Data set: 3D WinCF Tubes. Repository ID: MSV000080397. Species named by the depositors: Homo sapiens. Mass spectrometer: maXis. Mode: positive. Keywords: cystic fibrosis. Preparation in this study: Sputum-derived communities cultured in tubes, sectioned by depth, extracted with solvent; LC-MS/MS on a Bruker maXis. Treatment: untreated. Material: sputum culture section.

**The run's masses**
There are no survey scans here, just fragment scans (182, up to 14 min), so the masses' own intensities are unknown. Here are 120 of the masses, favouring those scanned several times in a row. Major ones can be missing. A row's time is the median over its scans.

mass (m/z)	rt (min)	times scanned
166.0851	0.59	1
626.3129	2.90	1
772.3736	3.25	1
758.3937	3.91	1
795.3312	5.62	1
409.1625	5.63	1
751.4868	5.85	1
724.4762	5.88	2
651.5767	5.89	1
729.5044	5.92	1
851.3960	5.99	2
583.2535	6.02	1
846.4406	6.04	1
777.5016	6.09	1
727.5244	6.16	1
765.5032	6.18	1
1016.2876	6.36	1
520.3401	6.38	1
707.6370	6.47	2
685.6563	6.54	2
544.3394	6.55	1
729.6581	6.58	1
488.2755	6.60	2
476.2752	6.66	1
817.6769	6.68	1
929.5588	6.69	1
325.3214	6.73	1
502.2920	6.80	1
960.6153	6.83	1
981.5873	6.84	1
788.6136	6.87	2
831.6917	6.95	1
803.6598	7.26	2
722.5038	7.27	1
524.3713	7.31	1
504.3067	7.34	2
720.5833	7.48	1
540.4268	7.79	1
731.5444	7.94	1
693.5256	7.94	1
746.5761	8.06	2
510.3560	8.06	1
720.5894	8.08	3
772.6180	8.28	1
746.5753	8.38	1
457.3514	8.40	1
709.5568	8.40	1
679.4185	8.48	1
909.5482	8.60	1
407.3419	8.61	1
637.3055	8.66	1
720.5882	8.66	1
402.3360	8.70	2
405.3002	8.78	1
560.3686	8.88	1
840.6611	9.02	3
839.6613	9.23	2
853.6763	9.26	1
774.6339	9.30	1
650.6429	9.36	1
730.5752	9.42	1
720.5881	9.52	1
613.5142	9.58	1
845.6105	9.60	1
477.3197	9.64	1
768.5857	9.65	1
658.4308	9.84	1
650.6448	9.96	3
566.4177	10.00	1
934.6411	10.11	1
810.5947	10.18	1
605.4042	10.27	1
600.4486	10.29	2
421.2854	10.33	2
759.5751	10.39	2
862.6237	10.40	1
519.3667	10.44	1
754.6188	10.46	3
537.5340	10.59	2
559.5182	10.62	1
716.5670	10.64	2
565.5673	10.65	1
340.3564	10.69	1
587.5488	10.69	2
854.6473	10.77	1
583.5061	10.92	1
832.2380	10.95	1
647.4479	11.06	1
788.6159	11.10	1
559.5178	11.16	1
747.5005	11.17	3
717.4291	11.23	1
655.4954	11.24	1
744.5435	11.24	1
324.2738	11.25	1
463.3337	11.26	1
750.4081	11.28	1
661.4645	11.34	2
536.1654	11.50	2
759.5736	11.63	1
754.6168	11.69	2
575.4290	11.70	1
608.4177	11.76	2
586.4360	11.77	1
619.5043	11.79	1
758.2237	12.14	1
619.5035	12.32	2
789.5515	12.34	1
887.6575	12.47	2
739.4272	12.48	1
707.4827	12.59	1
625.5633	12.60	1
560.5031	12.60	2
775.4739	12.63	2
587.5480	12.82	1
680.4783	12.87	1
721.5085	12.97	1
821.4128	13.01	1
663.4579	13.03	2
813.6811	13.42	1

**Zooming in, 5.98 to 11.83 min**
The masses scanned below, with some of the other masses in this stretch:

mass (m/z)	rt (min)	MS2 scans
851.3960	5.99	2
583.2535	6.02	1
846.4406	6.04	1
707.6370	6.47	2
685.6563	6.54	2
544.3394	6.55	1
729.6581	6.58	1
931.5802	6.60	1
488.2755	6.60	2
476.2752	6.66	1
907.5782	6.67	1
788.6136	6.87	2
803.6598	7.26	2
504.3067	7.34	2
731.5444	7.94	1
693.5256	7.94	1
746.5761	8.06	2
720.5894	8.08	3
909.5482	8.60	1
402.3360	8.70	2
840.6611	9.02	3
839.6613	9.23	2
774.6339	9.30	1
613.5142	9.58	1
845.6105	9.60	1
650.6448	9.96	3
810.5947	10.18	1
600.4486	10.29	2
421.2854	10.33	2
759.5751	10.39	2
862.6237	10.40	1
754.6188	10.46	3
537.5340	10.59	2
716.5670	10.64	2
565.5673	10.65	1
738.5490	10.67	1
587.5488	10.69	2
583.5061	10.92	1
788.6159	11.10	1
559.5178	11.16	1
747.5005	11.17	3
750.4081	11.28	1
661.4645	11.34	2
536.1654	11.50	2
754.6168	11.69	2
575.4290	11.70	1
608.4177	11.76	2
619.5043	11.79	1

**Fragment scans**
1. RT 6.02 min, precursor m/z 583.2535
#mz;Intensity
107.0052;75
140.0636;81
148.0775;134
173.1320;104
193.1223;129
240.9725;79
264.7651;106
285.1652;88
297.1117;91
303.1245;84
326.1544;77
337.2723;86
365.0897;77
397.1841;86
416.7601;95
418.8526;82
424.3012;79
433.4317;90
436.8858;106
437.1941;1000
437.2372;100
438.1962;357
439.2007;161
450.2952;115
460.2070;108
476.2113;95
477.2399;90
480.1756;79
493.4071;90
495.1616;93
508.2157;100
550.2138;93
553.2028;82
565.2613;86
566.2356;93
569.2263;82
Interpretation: Precursor loses C6H10O4 to 437.1941. Small ions: 173.1320 C13H17+.

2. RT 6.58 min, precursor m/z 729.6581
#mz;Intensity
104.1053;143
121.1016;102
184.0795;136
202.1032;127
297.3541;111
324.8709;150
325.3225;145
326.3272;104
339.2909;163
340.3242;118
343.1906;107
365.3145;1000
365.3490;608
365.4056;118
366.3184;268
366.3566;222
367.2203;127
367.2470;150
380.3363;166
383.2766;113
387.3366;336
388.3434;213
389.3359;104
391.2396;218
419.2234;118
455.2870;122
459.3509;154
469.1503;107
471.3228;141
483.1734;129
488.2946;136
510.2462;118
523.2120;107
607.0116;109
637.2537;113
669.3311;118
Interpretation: Small ions: 121.1016 C9H13+, 104.1053 C5H14NO+.

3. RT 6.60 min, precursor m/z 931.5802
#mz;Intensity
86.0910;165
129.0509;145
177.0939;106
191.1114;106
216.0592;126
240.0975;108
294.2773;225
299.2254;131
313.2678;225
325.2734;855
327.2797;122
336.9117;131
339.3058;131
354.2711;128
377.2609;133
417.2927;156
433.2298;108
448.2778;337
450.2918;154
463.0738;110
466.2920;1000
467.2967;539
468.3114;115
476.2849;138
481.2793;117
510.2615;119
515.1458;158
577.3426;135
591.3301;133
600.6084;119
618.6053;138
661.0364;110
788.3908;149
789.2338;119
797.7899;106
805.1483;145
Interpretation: Ion formula probably C44H89N2O14P2+. Another ion of the same compound would help confirm this. Estimated probability 0.78.
Fragment ions: m/z 600.6084 C41H78NO+ | m/z 294.2773 C19H36NO+ | m/z 240.0975 C8H19NO5P+

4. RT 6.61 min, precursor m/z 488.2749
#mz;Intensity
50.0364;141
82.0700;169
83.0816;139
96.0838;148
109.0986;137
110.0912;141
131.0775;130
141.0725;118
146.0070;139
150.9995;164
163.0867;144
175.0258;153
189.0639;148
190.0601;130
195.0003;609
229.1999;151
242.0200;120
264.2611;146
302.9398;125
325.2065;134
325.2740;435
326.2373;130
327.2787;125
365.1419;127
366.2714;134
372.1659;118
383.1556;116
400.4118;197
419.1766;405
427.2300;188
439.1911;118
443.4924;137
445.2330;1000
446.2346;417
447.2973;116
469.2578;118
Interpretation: Tentatively the lipid LPE 17:1 (C22H44NO7P, [M+Na]+).

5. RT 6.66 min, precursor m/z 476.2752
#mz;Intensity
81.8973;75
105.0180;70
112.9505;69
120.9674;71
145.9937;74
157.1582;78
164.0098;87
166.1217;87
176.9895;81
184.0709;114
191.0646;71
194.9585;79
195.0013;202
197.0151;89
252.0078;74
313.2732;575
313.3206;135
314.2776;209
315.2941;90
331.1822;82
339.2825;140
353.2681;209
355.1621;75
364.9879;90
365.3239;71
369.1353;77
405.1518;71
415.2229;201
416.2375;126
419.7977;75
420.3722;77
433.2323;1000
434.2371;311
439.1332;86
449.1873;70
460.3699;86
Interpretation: Probably LPE 16:0, C21H44NO7P, as [M+Na]+. Estimated probability 0.82.
Fragment ions: m/z 433.2323 C19H39NaO7P+ loss of C2H5N | m/z 415.2229 C19H37NaO6P+ loss of C2H7NO | m/z 313.2732 C19H37O3+ loss of C2H7NNaO4P | m/z 195.0013 C3H9NaO6P+ | m/z 166.1217 C10H16NO+ | m/z 157.1582 C10H21O+ | m/z 120.9674 C2H2O4P+ | m/z 105.0180 C3H5O4+

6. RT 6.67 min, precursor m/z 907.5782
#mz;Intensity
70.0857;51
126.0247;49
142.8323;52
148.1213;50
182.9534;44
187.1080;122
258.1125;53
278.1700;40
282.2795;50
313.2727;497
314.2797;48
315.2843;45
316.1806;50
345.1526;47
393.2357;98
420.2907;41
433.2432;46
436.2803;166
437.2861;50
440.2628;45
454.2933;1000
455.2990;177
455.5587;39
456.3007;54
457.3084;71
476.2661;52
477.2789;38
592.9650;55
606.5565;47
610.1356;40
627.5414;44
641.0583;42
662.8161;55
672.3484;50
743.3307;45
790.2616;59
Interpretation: Elutes with scan 5, and together they fit one molecule, C21H44NO7P, as [M+Na]+ there and [2M+H]+ here. That would make the ion C42H89N2O14P2+.
Fragment ions: m/z 672.3484 C26H60NO14P2+ | m/z 606.5565 C35H77NO4P+ | m/z 313.2727 C19H37O3+ | m/z 282.2795 C18H36NO+ | m/z 258.1125 C15H16NO3+ | m/z 187.1080 C8H15N2O3+

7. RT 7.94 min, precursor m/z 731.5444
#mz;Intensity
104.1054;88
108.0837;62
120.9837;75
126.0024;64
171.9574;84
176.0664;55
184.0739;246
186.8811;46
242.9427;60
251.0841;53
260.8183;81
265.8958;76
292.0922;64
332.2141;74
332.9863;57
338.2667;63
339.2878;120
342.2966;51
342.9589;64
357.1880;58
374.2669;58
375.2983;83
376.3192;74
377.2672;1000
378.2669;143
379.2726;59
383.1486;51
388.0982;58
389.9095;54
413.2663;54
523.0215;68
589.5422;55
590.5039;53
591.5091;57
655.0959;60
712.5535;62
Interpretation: Ion formula probably C42H76NaO8+. A better scan would help confirm this. Estimated probability 0.84.
Fragment ions: m/z 589.5422 C35H73O6+ loss of C7H3NaO2 | m/z 413.2663 C24H38NaO4+

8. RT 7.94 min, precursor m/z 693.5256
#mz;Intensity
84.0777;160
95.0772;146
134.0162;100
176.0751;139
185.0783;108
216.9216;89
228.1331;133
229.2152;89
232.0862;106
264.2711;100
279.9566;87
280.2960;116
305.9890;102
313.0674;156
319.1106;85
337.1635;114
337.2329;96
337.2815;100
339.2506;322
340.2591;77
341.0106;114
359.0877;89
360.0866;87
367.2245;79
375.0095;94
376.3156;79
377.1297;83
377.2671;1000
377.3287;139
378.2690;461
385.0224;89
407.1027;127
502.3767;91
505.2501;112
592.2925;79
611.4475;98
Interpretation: Ion formula probably C37H75NO8P+. The selected precursor is its M+1 isotope peak. Estimated probability 0.71.

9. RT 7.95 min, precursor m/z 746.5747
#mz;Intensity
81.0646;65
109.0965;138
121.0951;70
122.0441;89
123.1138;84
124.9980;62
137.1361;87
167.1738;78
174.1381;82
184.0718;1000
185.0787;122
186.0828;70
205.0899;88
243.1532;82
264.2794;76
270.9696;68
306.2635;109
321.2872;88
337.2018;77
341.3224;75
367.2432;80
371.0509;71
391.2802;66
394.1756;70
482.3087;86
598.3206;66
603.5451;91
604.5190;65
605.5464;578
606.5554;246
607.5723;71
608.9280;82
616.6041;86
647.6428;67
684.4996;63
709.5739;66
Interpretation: Ion formula probably C41H81NO8P+. Estimated probability 0.75. Class: Glycerophospholipids.
Fragment ions: m/z 684.4996 C38H71NO7P+ | m/z 606.5554 C35H77NO4P+ loss of C6H4O4 | m/z 605.5464 C39H73O4+ loss of C2H8NO4P | m/z 603.5451 C36H76O4P+ loss of C5H5NO4 | m/z 391.2802 C24H39O4+ | m/z 367.2432 C28H31+ | m/z 337.2018 C19H29O5+ | m/z 306.2635 C16H36NO4+ | m/z 185.0787 C9H13O4+ | m/z 122.0441 C3H8NO4+

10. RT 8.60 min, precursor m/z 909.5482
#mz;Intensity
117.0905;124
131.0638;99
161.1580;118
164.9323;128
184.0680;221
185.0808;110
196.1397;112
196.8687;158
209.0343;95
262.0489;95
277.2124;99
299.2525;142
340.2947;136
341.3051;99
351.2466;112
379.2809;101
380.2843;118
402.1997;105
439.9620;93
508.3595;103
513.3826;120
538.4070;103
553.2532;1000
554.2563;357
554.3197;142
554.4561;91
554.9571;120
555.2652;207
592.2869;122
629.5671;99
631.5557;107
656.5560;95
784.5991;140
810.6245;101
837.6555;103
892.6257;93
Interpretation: Tentatively the lipid PI 38:4 (C47H83O13P, [M+Na]+). A better scan would help confirm this. Estimated probability 0.69.
Fragment ions: m/z 341.3051 C21H41O3+ | m/z 277.2124 C16H30NaO2+ | m/z 185.0808 C9H13O4+ | m/z 117.0905 C6H13O2+

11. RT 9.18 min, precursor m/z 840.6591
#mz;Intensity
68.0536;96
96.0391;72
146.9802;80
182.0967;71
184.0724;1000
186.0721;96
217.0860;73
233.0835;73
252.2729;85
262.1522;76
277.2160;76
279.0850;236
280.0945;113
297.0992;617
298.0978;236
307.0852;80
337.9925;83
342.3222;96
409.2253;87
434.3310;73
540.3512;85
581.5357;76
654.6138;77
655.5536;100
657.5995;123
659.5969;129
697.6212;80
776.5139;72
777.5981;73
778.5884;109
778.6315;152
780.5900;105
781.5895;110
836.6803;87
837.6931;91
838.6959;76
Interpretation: Tentatively the lipid PC O-40:5 (C48H88NO7P, [M+NH4]+). The selected precursor is its M+1 isotope peak. Estimated probability 0.56.

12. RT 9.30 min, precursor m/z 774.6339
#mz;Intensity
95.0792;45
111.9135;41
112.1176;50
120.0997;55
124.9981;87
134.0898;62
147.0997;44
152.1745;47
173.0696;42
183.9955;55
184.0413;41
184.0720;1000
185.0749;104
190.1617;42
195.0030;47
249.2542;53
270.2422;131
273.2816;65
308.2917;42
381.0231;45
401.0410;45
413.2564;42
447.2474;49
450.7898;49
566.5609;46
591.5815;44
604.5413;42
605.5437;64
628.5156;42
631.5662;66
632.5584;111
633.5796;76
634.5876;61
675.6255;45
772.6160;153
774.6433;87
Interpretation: Lipid: PC O-36:1 (C44H88NO7P, [M+H]+). Sum composition; the individual chains are not resolved.
Fragment ions: m/z 774.6433 C44H89NO7P+ precursor | m/z 675.6255 C44H83O4+ | m/z 634.5876 C37H81NO4P+ loss of C7H8O3 | m/z 633.5796 C41H77O4+ | m/z 631.5662 C41H75O4+ | m/z 605.5437 C39H73O4+ | m/z 604.5413 C35H75NO4P+ loss of C9H14O3 | m/z 591.5815 C43H75+ | m/z 308.2917 C20H38NO+ | m/z 270.2422 C16H32NO2+ | m/z 195.0030 C5H8O6P+ | m/z 147.0997 C7H15O3+ | m/z 124.9981 C2H6O4P+

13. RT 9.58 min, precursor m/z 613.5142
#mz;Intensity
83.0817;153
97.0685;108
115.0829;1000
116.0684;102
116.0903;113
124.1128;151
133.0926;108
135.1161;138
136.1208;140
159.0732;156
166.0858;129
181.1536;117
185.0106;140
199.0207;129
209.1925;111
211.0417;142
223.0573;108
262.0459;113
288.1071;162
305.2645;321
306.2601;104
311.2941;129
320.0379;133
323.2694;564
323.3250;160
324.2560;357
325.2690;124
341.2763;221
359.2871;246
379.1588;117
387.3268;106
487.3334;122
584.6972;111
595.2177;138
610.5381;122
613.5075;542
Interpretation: Small ions: 124.1128 C8H14N+.

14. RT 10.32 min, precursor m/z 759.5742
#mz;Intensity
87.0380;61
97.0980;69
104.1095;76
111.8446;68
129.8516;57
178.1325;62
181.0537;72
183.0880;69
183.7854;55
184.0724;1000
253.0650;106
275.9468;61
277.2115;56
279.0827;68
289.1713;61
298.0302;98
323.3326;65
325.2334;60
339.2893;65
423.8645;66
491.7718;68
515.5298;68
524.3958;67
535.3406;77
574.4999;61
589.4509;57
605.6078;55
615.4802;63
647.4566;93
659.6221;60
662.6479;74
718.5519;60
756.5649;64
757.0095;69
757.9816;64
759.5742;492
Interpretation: Ion formula probably C42H81NO8P+. The selected precursor is its M+1 isotope peak. Estimated probability 0.57.

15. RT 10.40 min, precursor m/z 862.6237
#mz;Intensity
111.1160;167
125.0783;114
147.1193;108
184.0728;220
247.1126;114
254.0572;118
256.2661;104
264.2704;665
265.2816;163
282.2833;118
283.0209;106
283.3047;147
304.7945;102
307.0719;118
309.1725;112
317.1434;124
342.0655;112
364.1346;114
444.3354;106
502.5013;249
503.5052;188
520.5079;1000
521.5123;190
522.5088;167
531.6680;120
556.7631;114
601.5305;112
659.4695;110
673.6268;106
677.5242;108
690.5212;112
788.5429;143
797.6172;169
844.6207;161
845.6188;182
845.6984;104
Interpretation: Likely formula C46H87NO13 ([M+H]+, ion C46H88NO13+). Estimated probability 0.97. Class: Sphingolipids.
Fragment ions: m/z 788.5429 C42H78NO12+ loss of C4H10O | m/z 673.6268 C41H85O6+ loss of C5H3NO7 | m/z 659.4695 C36H67O10+ | m/z 520.5079 C34H66NO2+ | m/z 342.0655 C10H16NO12+ | m/z 317.1434 C11H25O10+ | m/z 247.1126 C18H15O+ | m/z 111.1160 C8H15+

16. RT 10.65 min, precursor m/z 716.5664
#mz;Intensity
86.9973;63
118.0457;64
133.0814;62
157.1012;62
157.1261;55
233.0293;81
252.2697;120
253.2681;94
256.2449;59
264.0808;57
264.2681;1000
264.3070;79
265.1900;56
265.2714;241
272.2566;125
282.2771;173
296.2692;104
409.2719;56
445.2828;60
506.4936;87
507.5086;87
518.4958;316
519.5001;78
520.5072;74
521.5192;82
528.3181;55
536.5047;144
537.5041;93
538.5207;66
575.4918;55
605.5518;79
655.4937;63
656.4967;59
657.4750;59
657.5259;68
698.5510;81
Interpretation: Likely formula C40H77NO9 ([M+H]+, ion C40H78NO9+). Estimated probability 0.92. Class: Sphingolipids.
Fragment ions: m/z 698.5510 C40H76NO8+ loss of H2O | m/z 657.5259 C38H73O8+ loss of C2H5NO | m/z 605.5518 C39H73O4+ loss of CH5NO5 | m/z 538.5207 C34H68NO3+ loss of C6H10O6 | m/z 537.5041 C38H65O+ | m/z 536.5047 C34H66NO3+ loss of C6H12O6 | m/z 520.5072 C34H66NO2+ loss of C6H12O7 | m/z 518.4958 C34H64NO2+ loss of C6H14O7 | m/z 507.5086 C34H67O2+ | m/z 506.4936 C33H64NO2+ | m/z 282.2771 C18H36NO+ | m/z 272.2566 C16H34NO2+ | m/z 264.2681 C18H34N+ | m/z 252.2697 C17H34N+ | m/z 233.0293 C8H9O8+ | m/z 157.1012 C12H13+

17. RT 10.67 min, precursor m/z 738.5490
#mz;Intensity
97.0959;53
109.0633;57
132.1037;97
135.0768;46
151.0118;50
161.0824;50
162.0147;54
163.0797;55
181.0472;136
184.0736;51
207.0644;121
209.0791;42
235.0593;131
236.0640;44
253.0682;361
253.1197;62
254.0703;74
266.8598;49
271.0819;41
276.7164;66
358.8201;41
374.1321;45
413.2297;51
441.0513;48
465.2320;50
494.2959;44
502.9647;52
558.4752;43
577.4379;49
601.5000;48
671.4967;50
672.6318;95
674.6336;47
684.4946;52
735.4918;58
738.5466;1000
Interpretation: Appears at about the same time as scan 16, and the two masses fit one molecule, C40H77NO9, as [M+H]+ there and [M+Na]+ here. Tentatively the lipid HexCer 34:1;O3 (C40H77NO9, [M+Na]+). Another ion of the same compound would help confirm this. Estimated probability 0.65.
Fragment ions: m/z 738.5466 C40H77NNaO9+ precursor | m/z 684.4946 C36H71NNaO9+ loss of C4H6 | m/z 601.5000 C35H69O7+ loss of C5H8NNaO2 | m/z 577.4379 C33H62NaO6+ loss of C7H15NO3 | m/z 271.0819 C12H15O7+ | m/z 235.0593 C12H11O5+ | m/z 207.0644 C11H11O4+ | m/z 181.0472 C7H10NaO4+ | m/z 135.0768 C7H12NaO+

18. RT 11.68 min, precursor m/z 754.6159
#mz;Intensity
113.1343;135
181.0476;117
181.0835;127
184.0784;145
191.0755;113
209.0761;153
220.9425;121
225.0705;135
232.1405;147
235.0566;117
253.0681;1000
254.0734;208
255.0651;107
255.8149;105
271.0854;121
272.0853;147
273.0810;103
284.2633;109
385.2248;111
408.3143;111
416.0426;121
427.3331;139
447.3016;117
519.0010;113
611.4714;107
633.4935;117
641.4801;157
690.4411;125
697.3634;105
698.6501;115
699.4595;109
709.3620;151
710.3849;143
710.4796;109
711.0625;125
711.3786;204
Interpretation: Ion formula probably C44H84NO8+. A better scan would help confirm this. Some main peaks are unassigned, so the spectrum may be mixed.

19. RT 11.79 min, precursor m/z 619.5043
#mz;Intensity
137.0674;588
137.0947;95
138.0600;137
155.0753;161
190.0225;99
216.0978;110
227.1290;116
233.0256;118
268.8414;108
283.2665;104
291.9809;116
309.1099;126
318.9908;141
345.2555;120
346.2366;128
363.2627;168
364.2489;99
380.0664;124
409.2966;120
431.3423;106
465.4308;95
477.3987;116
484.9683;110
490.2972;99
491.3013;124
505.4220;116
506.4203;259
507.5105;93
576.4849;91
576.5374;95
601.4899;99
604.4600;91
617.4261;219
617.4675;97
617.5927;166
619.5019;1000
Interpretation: Precursor loses H2O to 601.4899.

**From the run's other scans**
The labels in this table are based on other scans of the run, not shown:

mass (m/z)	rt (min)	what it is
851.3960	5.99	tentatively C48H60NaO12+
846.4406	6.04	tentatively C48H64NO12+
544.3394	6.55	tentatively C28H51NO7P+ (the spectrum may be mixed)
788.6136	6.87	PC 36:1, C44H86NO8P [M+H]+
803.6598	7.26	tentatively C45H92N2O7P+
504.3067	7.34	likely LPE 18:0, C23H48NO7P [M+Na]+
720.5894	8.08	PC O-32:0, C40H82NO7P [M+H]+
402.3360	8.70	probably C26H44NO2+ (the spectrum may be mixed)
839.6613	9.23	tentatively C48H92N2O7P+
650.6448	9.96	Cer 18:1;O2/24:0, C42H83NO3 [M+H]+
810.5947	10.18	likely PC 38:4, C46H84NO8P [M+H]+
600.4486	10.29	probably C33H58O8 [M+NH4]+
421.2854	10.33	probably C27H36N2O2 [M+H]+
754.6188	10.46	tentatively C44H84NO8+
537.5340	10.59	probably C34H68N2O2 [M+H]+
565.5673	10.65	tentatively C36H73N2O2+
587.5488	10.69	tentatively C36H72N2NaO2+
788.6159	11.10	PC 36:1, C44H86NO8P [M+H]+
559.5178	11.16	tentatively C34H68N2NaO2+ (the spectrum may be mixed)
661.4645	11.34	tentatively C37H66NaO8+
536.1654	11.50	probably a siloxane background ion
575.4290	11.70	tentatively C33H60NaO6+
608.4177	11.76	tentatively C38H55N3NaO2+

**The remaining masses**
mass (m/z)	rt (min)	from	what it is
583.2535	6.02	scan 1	unlabelled
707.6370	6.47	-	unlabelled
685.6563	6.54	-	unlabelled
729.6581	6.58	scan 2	unlabelled
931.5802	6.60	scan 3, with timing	probably [2M+H]+ of the molecule that gives 488.2755 (tentatively LPE 17:1), often an added standard
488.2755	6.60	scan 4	tentatively LPE 17:1, C22H44NO7P [M+Na]+, often an added standard
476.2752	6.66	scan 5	likely LPE 16:0, C21H44NO7P [M+Na]+
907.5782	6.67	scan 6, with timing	probably [2M+H]+ of the molecule that gives 476.2752 (likely LPE 16:0)
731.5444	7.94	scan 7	tentatively C42H76NaO8+
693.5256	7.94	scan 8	perhaps an isotope peak of C37H75NO8P+
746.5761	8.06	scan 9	tentatively C41H81NO8P+
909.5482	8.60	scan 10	tentatively PI 38:4, C47H83O13P [M+Na]+
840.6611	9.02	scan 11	perhaps an isotope peak of C48H92N2O7P+
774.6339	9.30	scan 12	PC O-36:1, C44H88NO7P [M+H]+
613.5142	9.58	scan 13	unlabelled
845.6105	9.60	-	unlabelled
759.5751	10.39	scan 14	perhaps an isotope peak of C42H81NO8P+
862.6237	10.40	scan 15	probably C46H87NO13 [M+H]+
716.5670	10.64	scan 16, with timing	probably [M+H]+ of the molecule that gives 738.5490 (tentatively HexCer 34:1;O3)
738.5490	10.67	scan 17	tentatively HexCer 34:1;O3, C40H77NO9 [M+Na]+
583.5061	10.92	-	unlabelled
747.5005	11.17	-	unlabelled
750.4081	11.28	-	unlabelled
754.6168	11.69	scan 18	tentatively C44H84NO8+ (the spectrum may be mixed)
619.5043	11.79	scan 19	unlabelled

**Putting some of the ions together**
- At 6.60 min, 2 masses probably come from one molecule, tentatively LPE 17:1 (C22H44NO7P), often an added standard: 488.2755 [M+Na]+ and 931.5802 [2M+H]+.
- At 6.66 min, 2 masses probably come from one molecule, likely LPE 16:0 (C21H44NO7P): 476.2752 [M+Na]+ and 907.5782 [2M+H]+.
- At 10.67 min, 2 masses probably come from one molecule, tentatively HexCer 34:1;O3 (C40H77NO9): 738.5490 [M+Na]+ and 716.5670 [M+H]+.